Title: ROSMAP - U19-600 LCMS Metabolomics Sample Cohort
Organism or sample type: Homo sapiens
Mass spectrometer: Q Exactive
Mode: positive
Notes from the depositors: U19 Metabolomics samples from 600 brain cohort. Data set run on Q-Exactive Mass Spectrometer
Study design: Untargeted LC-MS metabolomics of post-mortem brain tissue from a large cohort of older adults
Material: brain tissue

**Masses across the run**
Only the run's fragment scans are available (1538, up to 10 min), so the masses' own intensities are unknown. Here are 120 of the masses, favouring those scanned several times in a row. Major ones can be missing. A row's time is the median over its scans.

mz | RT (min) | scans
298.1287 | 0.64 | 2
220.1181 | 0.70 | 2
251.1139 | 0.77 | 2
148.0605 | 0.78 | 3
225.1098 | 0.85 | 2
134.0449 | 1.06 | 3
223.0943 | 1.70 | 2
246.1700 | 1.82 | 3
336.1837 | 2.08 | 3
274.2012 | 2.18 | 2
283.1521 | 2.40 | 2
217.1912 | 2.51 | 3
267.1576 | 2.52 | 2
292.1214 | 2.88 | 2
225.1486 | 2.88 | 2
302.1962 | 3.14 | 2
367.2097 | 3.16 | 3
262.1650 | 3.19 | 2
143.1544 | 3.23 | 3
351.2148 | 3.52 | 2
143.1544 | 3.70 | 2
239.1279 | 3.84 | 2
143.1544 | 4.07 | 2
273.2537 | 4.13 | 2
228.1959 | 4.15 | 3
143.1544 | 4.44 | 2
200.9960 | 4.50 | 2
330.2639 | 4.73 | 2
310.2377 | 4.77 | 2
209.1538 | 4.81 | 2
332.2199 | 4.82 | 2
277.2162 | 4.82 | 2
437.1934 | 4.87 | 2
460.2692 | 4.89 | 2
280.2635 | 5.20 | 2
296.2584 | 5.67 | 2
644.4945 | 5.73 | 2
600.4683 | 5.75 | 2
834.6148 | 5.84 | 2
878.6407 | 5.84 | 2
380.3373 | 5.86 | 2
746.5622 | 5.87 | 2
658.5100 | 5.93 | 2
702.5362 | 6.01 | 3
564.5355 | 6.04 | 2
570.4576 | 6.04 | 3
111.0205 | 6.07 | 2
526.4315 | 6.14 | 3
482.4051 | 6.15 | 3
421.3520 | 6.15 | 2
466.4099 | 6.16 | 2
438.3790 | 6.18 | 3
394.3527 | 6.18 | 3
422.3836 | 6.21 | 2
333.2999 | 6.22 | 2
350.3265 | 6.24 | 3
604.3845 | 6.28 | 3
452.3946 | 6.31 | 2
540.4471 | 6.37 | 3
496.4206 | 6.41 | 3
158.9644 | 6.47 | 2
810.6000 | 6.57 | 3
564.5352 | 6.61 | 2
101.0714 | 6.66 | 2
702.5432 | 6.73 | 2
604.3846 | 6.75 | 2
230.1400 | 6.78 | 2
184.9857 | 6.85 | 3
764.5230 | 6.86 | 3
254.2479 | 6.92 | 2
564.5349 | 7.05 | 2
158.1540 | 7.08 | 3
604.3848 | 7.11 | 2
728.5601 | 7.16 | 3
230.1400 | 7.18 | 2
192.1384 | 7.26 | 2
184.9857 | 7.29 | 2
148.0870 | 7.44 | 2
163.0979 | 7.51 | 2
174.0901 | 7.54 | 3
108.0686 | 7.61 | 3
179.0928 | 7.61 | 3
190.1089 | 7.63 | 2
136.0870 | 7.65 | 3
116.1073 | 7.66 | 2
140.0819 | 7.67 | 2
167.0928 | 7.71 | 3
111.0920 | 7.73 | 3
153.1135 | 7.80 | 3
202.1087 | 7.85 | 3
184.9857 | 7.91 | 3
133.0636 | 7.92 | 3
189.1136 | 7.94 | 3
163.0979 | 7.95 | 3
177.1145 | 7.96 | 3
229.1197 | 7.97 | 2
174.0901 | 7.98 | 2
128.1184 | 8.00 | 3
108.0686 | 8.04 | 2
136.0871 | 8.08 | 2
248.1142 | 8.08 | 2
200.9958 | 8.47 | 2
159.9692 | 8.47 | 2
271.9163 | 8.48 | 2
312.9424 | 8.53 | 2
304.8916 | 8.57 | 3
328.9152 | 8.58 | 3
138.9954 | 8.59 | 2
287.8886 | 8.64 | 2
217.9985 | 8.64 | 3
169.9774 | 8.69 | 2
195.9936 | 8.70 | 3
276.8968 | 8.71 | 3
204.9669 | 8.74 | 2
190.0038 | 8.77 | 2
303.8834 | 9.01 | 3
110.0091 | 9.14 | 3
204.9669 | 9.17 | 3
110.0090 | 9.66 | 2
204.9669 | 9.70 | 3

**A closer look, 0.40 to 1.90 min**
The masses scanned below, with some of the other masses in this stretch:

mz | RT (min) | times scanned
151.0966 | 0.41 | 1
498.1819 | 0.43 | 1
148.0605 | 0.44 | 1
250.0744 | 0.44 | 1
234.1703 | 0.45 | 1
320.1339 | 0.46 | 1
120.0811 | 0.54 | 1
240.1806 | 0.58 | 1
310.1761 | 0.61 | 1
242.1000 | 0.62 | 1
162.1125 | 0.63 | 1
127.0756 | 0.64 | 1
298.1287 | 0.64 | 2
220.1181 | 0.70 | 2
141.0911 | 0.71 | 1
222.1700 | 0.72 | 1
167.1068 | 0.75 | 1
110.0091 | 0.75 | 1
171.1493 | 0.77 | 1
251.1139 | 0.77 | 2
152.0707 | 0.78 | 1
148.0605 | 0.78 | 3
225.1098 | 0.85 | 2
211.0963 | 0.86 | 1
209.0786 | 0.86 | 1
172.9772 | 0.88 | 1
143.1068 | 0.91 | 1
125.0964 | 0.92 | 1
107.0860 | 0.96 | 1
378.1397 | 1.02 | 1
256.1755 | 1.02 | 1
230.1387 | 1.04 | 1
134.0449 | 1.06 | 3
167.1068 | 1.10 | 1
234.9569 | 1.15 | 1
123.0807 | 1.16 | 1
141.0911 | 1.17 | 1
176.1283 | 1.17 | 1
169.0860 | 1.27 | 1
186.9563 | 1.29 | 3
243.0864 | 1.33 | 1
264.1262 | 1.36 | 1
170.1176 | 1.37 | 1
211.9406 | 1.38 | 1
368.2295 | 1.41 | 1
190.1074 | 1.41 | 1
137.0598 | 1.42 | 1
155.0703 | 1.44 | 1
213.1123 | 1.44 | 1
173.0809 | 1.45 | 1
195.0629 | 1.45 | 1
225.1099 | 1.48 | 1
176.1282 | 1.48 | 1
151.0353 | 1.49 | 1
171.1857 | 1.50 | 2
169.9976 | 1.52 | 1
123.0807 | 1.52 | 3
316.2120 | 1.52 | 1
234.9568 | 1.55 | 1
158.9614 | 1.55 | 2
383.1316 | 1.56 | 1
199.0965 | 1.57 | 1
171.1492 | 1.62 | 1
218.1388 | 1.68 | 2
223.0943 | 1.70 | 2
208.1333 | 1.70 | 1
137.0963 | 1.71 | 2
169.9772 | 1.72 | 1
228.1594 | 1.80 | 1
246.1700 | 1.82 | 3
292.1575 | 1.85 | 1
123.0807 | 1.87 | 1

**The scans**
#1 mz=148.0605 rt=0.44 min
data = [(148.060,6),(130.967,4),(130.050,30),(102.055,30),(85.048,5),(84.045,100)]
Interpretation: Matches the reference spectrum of glutamic acid. Formula C5H9NO4, ion [M+H]+, structure NC(CCC(=O)O)C(=O)O. Belongs to Carboxylic acids and derivatives.
Fragment ions: 148.060 = precursor | 130.050 = C5H8NO3+ (loss of H2O) | 102.055 = C4H8NO2+ (loss of CH2O2) | 84.045 = C4H6NO+ (loss of CH2O2 + H2O)

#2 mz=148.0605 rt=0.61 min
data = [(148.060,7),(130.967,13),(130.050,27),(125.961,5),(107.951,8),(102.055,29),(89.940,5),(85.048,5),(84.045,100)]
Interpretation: Putatively glutamic acid (C5H9NO4, [M+H]+): NC(CCC(=O)O)C(=O)O. Compound class: Organic acids and derivatives > Carboxylic acids and derivatives.
Fragment ions: 148.060 = precursor | 130.050 = C5H8NO3+ (loss of H2O) | 102.055 = C4H8NO2+ (loss of CH2O2) | 84.045 = C4H6NO+ (loss of CH2O2 + H2O)

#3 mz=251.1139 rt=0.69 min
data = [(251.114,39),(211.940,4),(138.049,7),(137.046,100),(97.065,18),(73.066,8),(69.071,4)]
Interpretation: Likely formula C11H14N4O3 ([M+H]+, ion C11H15N4O3+). Estimated probability 0.95.
Fragment ions: 251.114 = precursor | 137.046 = C5H5N4O+ | 97.065 = C6H9O+ | 73.066 = C4H9O+ | 69.071 = C5H9+
Possible structures for C11H14N4O3 [M+H]+ (probability): O=C(O)CCCCCn1cnc2c(=O)[nH]cnc21 (in silico), p=18% | Aristeromycin M, CC1CC(n2cnc3c(=O)[nH]cnc32)C(O)C1O, p=6% | something else, p=76%

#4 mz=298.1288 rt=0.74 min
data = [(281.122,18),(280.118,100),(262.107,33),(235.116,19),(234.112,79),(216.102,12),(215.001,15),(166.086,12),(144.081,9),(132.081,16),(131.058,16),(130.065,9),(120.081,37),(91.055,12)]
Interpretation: Likely formula C14H19NO6 ([M+H]+, ion C14H20NO6+). Estimated probability 0.94. Likely class: Carboxylic acids and derivatives.
Fragment ions: 280.118 = C14H18NO5+ (loss of H2O) | 262.107 = C14H16NO4+ (loss of 2 H2O) | 234.112 = C13H16NO3+ (loss of CH2O2 + H2O) | 216.102 = C13H14NO2+ | 166.086 = C9H12NO2+ | 144.081 = C10H10N+ | 132.081 = C9H10N+ | 130.065 = C9H8N+ | 120.081 = C8H10N+ | 91.055 = C7H7+
Possible structures for C14H19NO6 [M+H]+ (probability): O=C(O)C(Cc1ccccc1)NCC1(O)OCC(O)C1O, p=24% | O=C(O)C(Cc1ccccc1)NCC(=O)C(O)C(O)CO, p=19% | something else, p=57%

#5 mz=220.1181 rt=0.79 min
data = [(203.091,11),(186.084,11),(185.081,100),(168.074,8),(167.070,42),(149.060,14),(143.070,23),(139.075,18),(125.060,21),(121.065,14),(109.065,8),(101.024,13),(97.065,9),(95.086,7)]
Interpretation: Likely formula C9H14O5 ([M+NH4]+, ion C9H18NO5+). Estimated probability 0.98.
Fragment ions: 203.091 = C9H15O5+ (loss of NH3) | 185.081 = C9H13O4+ (loss of H2O + NH3) | 167.070 = C9H11O3+ (loss of 2 H2O + NH3) | 149.060 = C9H9O2+ | 143.070 = C7H11O3+ (loss of C2H7NO2) | 139.075 = C8H11O2+ | 125.060 = C7H9O2+ | 121.065 = C8H9O+ | 109.065 = C7H9O+ | 101.024 = C4H5O3+ | 97.065 = C6H9O+ | 95.086 = C7H11+
Possible structures for C9H14O5 [M+NH4]+ (probability): 3-hydroxy-4-(6-oxooxan-2-yl)butanoic acid, O=C(O)CC(O)CC1CCCC(=O)O1, p=4% | 4-oxononanedioic acid, O=C(O)CCCCC(=O)CCC(=O)O, p=4% | O=C(O)CCC1CCC(CC(=O)O)O1 (in silico), p=3% | something else, p=89%

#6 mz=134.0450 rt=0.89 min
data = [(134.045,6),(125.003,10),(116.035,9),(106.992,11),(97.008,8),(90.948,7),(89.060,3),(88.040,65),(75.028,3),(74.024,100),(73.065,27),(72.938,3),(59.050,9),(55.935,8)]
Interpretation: [M+H]+ of C4H7NO4: Aspartic acid, NC(CC(=O)O)C(=O)O. Estimated probability 0.95.
Fragment ions: 134.045 = precursor | 116.035 = C4H6NO3+ (loss of H2O) | 88.040 = C3H6NO2+ (loss of CH2O2) | 74.024 = C2H4NO2+ (loss of C2H4O2) | 59.050 = C3H7O+ (loss of CHNO3)
Possible structures for C4H7NO4 [M+H]+ (probability): Aspartic acid, NC(CC(=O)O)C(=O)O, p=95% | something else, p=5%

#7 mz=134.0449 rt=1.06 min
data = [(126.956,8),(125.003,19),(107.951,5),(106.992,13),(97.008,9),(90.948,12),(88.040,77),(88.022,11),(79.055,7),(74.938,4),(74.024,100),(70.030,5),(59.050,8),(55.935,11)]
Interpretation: [M+H]+ of C4H7NO4: Aspartic acid, NC(CC(=O)O)C(=O)O. Estimated probability 0.94. Likely class: Carboxylic acids and derivatives.
Fragment ions: 88.040 = C3H6NO2+ (loss of CH2O2) | 74.024 = C2H4NO2+ (loss of C2H4O2) | 70.030 = C3H4NO+ (loss of CH2O2 + H2O) | 59.050 = C3H7O+ (loss of CHNO3)
Possible structures for C4H7NO4 [M+H]+ (probability): Aspartic acid, NC(CC(=O)O)C(=O)O, p=94% | something else, p=6%

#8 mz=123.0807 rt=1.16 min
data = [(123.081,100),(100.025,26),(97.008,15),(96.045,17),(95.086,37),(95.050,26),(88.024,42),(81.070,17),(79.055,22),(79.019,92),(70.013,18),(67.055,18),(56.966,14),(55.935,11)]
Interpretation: Composition C8H11O+; not identified further. Estimated probability 1.00.
Fragment ions: 123.081 = precursor | 95.086 = C7H11+ (loss of CO) | 95.050 = C6H7O+ (loss of C2H4) | 81.070 = C6H9+ (loss of C2H2O) | 79.055 = C6H7+ (loss of C2H4O) | 79.019 = C5H3O+ (loss of C3H8) | 67.055 = C5H7+ (loss of C3H4O)

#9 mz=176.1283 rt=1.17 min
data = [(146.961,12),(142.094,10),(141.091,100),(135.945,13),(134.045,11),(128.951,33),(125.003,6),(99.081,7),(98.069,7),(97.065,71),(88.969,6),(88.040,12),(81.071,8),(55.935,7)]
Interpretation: Likely formula C8H14O3 ([M+NH4]+, ion C8H18NO3+). Estimated probability 0.95.
Fragment ions: 141.091 = C8H13O2+ (loss of H2O + NH3) | 99.081 = C6H11O+ (loss of C2H7NO2) | 97.065 = C6H9O+ | 81.071 = C6H9+
Possible structures for C8H14O3 [M+NH4]+ (probability): 5-ethyl-5-[(1R)-1-hydroxyethyl]oxolan-2-one, CCC1(C(C)O)CCC(=O)O1, p=5% | 4-ethyl-5-oxohexanoic acid, CCC(CCC(=O)O)C(C)=O, p=5% | 6-(1-hydroxyethyl)-5-methyloxan-2-one, CC(O)C1OC(=O)CCC1C, p=4% | something else, p=86%

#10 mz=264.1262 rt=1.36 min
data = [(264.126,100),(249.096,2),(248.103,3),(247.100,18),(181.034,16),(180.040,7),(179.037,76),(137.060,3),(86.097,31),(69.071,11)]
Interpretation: [M+H]+ of C14H18ClN3, probably Didesethyl Chloroquine, CC(CCCN)Nc1ccnc2cc(Cl)ccc12. Estimated probability 0.84.
Fragment ions: 264.126 = precursor | 247.100 = C14H16ClN2+ (loss of NH3) | 179.037 = C9H8ClN2+ (piece *Nc1ccnc2cc(Cl)ccc12) | 86.097 = C5H12N+ (piece *C(C)CCCN) | 69.071 = C5H9+
Possible structures for C14H18ClN3 [M+H]+ (probability): Didesethyl Chloroquine, CC(CCCN)Nc1ccnc2cc(Cl)ccc12, p=84% | something else, p=16%

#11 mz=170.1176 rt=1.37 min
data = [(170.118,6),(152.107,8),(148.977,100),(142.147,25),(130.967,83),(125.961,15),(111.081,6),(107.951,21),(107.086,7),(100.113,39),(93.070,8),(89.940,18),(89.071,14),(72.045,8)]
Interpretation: Ion formula probably C9H16NO2+. Some main peaks are unassigned, so the spectrum may be mixed.

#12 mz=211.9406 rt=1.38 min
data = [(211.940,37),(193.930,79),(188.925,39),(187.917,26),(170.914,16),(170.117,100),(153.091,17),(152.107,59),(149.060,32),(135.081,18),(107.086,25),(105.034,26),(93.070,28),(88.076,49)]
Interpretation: Likely inorganic or metal-containing ion. This scan alone may not settle the call. Estimated probability 0.78.

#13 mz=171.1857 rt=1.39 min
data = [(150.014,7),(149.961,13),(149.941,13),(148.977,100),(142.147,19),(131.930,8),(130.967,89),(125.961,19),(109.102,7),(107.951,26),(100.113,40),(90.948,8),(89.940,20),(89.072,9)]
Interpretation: Ion formula probably C10H23N2+. This scan alone may not settle the call. Some main peaks are unassigned, so the spectrum may be mixed.

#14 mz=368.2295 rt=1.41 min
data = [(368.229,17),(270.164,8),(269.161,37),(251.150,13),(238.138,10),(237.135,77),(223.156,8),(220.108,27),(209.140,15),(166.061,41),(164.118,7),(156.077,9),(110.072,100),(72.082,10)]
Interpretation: [M+H]+ of C17H29N5O4; a weak lead is CC(C)CC(NC(=O)C(Cc1cnc[nH]1)NC(=O)C(N)C(C)C)C(=O)O or something close to it. Estimated probability 0.52. Likely class: Polypeptides.
Fragment ions: 368.229 = precursor | 269.161 = C12H21N4O3+ (loss of C5H9NO) | 251.150 = C12H19N4O2+ | 237.135 = C11H17N4O2+ | 223.156 = C11H19N4O+ | 220.108 = C11H14N3O2+ | 209.140 = C10H17N4O+ | 166.061 = C7H8N3O2+ | 164.118 = C9H14N3+ | 156.077 = C6H10N3O2+ | 110.072 = C5H8N3+ | 72.082 = C4H10N+
Possible structures for C17H29N5O4 [M+H]+ (probability): CCC(C)C(NC(=O)C(Cc1cnc[nH]1)NC(=O)C(N)C(C)C)C(=O)O, p=12% | CC(C)CC(NC(=O)C(Cc1cnc[nH]1)NC(=O)C(N)C(C)C)C(=O)O, p=12% | something else, p=76%

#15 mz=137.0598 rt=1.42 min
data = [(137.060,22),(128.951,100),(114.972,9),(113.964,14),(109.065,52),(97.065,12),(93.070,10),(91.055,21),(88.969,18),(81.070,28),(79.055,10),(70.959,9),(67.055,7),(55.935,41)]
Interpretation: Composition C8H9O2+; not identified further. This scan alone may not settle the call. Some main peaks are unassigned, so the spectrum may be mixed.

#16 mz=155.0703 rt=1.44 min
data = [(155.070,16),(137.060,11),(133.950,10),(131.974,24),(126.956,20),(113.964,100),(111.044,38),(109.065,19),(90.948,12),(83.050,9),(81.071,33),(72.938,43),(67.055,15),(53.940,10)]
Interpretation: Composition C8H11O3+; not identified further. Some main peaks are unassigned, so the spectrum may be mixed.

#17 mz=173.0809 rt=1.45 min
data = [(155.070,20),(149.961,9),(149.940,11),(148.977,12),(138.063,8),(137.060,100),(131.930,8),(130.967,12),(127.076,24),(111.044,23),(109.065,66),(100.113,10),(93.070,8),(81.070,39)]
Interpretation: Likely formula C8H12O4 ([M+H]+, ion C8H13O4+). Estimated probability 0.81.
Fragment ions: 155.070 = C8H11O3+ (loss of H2O) | 137.060 = C8H9O2+ (loss of 2 H2O) | 127.076 = C7H11O2+ (loss of CH2O2) | 111.044 = C6H7O2+ (loss of C2H6O2) | 109.065 = C7H9O+ (loss of CH2O2 + H2O) | 93.070 = C7H9+ (loss of CH4O4) | 81.070 = C6H9+ (loss of C2H4O4)

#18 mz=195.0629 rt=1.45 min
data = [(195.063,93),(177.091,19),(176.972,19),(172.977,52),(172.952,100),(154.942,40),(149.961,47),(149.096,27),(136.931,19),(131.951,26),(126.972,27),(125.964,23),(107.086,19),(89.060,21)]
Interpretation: Appears at about the same time as scan 17, and the two masses fit one molecule, C8H12O4, as [M+H]+ there and [M+Na]+ here. So this ion is probably C8H12NaO4+.

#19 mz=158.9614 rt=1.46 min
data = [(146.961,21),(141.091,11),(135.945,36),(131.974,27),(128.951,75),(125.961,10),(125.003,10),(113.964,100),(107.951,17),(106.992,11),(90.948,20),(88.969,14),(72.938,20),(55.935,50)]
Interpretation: Likely salt cluster ion. Estimated probability 0.80.

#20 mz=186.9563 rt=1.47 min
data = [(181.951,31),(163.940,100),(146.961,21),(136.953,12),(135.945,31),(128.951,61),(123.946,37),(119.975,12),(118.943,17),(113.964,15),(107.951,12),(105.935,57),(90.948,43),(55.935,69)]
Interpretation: Likely inorganic or metal-containing ion. Estimated probability 0.80.

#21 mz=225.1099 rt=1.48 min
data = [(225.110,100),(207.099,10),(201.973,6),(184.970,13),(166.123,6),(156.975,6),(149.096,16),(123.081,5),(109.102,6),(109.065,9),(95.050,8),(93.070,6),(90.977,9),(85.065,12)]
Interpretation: Likely formula C10H18O4 ([M+Na]+, ion C10H18NaO4+). This scan alone may not settle the call. Estimated probability 0.79.
Fragment ions: 225.110 = precursor | 207.099 = C10H16NaO3+ (loss of H2O) | 149.096 = C10H13O+ | 123.081 = C8H11O+ | 109.102 = C8H13+ | 109.065 = C7H9O+ | 95.050 = C6H7O+ | 93.070 = C7H9+ | 85.065 = C5H9O+

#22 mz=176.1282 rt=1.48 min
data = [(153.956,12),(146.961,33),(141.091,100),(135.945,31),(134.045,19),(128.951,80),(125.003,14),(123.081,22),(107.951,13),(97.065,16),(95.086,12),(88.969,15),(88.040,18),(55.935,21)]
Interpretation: Likely formula C8H14O3 ([M+NH4]+, ion C8H18NO3+). Some main peaks are unassigned, so the spectrum may be mixed.

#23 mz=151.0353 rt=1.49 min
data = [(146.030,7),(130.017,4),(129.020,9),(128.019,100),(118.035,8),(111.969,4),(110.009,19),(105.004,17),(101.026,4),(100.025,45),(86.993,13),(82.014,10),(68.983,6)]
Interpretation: Likely magnesium adduct ion: MgC5H7N2O2+. Estimated probability 0.79.

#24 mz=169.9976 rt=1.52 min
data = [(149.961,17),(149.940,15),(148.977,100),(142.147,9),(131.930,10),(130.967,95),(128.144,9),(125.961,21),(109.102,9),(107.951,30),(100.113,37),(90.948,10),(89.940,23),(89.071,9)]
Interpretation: Likely inorganic or metal-containing ion. This scan alone may not settle the call. Estimated probability 0.78.

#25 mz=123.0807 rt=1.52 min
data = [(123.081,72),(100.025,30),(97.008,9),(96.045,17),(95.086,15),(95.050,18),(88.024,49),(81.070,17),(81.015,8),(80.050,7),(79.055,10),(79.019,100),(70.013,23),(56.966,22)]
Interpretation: Likely formula C8H10O ([M+H]+, ion C8H11O+). Estimated probability 0.95.
Fragment ions: 123.081 = precursor | 95.086 = C7H11+ (loss of CO) | 95.050 = C6H7O+ (loss of C2H4) | 81.070 = C6H9+ (loss of C2H2O) | 79.055 = C6H7+ (loss of C2H4O) | 79.019 = C5H3O+ (loss of C3H8)

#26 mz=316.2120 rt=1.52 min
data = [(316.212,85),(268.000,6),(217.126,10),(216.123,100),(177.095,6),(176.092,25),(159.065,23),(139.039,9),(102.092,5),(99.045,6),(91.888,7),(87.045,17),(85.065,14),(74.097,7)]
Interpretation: Likely formula C16H29NO5 ([M+H]+, ion C16H30NO5+). Estimated probability 0.71.
Fragment ions: 316.212 = precursor | 216.123 = C10H18NO4+ | 176.092 = C7H14NO4+ | 159.065 = C7H11O4+ | 139.039 = C7H7O3+ | 102.092 = C5H12NO+ | 99.045 = C5H7O2+ | 87.045 = C4H7O2+ | 85.065 = C5H9O+ | 74.097 = C4H12N+
Possible structures for C16H29NO5 [M+H]+ (probability): COC(=O)CCC(=O)OCCN1C(C)(C)CC(O)CC1(C)C, p=21% | CC1(C)CC(O)CC(C)(C)N1CCOC(=O)CCCC(=O)O (in silico), p=6% | C=C(CC(=O)OC)OOCCN1C(C)(C)CC(O)CC1(C)C, p=5% | COC(=O)CCC(=O)OCCN1C(C)(C)CCC(O)C1(C)C, p=4% | something else, p=64%

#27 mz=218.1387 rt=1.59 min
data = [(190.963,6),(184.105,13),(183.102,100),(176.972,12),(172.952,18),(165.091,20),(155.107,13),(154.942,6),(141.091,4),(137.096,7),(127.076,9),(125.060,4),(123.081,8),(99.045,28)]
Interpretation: Likely formula C10H16O4 ([M+NH4]+, ion C10H20NO4+). Estimated probability 0.99.
Fragment ions: 183.102 = C10H15O3+ (loss of H2O + NH3) | 165.091 = C10H13O2+ (loss of 2 H2O + NH3) | 155.107 = C9H15O2+ (loss of CH5NO2) | 141.091 = C8H13O2+ (loss of C2H7NO2) | 137.096 = C9H13O+ | 127.076 = C7H11O2+ (loss of C3H9NO2) | 125.060 = C7H9O2+ | 123.081 = C8H11O+ | 99.045 = C5H7O2+
Possible structures for C10H16O4 [M+NH4]+ (probability): 6,9-dioxo-decanoic acid, CC(=O)CCC(=O)CCCCC(=O)O, p=29% | something else, p=71%

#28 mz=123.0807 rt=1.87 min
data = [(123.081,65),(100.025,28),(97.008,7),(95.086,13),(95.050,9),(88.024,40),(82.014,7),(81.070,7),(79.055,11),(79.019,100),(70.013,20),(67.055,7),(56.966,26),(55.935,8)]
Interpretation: Likely formula C8H10O ([M+H]+, ion C8H11O+). Estimated probability 0.95.
Fragment ions: 123.081 = precursor | 95.086 = C7H11+ (loss of CO) | 95.050 = C6H7O+ (loss of C2H4) | 81.070 = C6H9+ (loss of C2H2O) | 79.055 = C6H7+ (loss of C2H4O) | 79.019 = C5H3O+ (loss of C3H8) | 67.055 = C5H7+ (loss of C3H4O)

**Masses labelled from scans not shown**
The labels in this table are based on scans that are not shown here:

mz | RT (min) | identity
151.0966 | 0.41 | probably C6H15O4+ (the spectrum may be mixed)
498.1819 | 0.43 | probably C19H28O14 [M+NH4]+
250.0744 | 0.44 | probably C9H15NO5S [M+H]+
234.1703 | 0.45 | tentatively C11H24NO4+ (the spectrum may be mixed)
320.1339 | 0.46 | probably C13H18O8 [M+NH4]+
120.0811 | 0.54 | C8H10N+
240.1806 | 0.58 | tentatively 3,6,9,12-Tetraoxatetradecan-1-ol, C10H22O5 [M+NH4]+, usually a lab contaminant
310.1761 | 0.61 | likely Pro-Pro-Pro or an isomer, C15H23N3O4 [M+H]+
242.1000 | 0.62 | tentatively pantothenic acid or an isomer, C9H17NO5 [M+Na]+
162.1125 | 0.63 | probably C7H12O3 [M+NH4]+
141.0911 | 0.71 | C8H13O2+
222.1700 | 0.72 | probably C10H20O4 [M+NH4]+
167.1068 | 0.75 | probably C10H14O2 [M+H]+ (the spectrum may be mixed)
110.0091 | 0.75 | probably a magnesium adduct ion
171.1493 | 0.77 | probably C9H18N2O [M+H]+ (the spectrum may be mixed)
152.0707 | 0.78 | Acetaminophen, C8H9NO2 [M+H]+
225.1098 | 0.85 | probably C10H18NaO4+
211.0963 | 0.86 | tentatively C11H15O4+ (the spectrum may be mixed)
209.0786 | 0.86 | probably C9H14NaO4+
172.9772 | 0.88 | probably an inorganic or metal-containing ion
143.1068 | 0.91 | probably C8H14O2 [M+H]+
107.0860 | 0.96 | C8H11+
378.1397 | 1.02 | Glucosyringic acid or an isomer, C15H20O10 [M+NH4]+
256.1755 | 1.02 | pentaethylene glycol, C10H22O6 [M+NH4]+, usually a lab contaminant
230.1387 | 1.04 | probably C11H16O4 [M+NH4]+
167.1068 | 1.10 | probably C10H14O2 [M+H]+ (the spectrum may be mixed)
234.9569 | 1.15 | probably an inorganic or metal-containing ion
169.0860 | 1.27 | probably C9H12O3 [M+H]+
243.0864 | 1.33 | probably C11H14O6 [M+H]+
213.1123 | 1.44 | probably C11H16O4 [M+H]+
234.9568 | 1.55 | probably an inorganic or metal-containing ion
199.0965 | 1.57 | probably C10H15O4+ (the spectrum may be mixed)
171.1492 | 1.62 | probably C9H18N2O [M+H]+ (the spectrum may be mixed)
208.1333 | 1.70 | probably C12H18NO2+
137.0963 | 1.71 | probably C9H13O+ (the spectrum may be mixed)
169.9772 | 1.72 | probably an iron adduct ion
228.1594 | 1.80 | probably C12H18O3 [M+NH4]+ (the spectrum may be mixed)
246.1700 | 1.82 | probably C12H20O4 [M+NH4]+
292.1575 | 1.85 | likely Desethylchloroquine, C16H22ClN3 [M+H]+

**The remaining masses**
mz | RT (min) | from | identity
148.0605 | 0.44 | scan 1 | putatively glutamic acid, C5H9NO4 [M+H]+
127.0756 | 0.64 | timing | probably [M+H-H2O]+ of the molecule that gives 162.1125 (C7H12O3)
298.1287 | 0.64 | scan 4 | probably C14H19NO6 [M+H]+
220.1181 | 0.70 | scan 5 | probably C9H14O5 [M+NH4]+
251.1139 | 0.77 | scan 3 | probably C11H14N4O3 [M+H]+
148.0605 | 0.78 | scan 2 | putatively glutamic acid, C5H9NO4 [M+H]+
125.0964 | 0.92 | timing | probably [M+H-H2O]+ of the molecule that gives 143.1068 (C8H14O2)
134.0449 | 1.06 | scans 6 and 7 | Aspartic acid, C4H7NO4 [M+H]+
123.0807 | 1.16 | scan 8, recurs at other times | C8H11O+ (perhaps background, or a peak's tail)
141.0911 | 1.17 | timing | probably [M+H-H2O]+ of the molecule that gives 176.1283 (C8H14O3)
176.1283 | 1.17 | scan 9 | probably C8H14O3 [M+NH4]+
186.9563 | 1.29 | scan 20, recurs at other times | probably an inorganic or metal-containing ion (perhaps background, or a peak's tail)
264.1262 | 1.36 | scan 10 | likely Didesethyl Chloroquine, C14H18ClN3 [M+H]+
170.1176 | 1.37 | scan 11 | tentatively C9H16NO2+ (the spectrum may be mixed)
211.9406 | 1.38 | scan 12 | probably an inorganic or metal-containing ion
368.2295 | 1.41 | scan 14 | tentatively CC(C)CC(NC(=O)C(Cc1cnc[nH]1)NC(=O)C(N)C(C)C)C(=O)O or an isomer, C17H29N5O4 [M+H]+
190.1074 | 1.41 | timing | probably [M+NH4]+ of the molecule that gives 173.0809 (C8H12O4)
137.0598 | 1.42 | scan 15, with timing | probably [M+H-2H2O]+ of the molecule that gives 173.0809 (C8H12O4)
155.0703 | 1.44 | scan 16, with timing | probably [M+H-H2O]+ of the molecule that gives 173.0809 (C8H12O4)
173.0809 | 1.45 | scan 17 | probably C8H12O4 [M+H]+
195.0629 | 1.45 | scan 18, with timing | probably [M+Na]+ of the molecule that gives 173.0809 (C8H12O4)
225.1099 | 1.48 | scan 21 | probably C10H18O4 [M+Na]+
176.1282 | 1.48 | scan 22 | probably C8H14O3 [M+NH4]+ (the spectrum may be mixed)
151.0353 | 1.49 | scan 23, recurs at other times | probably a magnesium adduct ion (perhaps background, or a peak's tail)
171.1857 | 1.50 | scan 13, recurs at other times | tentatively C10H23N2+ (the spectrum may be mixed) (perhaps background, or a peak's tail)
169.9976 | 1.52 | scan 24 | probably an inorganic or metal-containing ion
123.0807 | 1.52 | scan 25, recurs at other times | probably C8H10O [M+H]+ (perhaps background, or a peak's tail)
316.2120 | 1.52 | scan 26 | probably C16H29NO5 [M+H]+
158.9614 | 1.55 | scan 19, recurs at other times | probably a salt cluster ion (perhaps background, or a peak's tail)
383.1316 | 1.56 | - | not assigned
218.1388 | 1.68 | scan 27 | probably C10H16O4 [M+NH4]+
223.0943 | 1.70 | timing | probably [M+Na]+ of the molecule that gives 218.1388 (C10H16O4)
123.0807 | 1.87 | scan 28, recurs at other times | probably C8H10O [M+H]+ (perhaps background, or a peak's tail)

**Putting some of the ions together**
- At 0.63 min, 2 masses probably come from one molecule, C7H12O3: 162.1125 [M+NH4]+ and 127.0756 [M+H-H2O]+.
- At 0.91 min, 2 masses probably come from one molecule, C8H14O2: 143.1068 [M+H]+ and 125.0964 [M+H-H2O]+.
- At 1.17 min, 2 masses probably come from one molecule, C8H14O3: 176.1283 [M+NH4]+ and 141.0911 [M+H-H2O]+.
- At 1.45 min, 5 masses probably come from one molecule, C8H12O4: 173.0809 [M+H]+, 195.0629 [M+Na]+, 190.1074 [M+NH4]+, 155.0703 [M+H-H2O]+ and 137.0598 [M+H-2H2O]+.
- At 1.68 min, 2 masses probably come from one molecule, C10H16O4: 218.1388 [M+NH4]+ and 223.0943 [M+Na]+.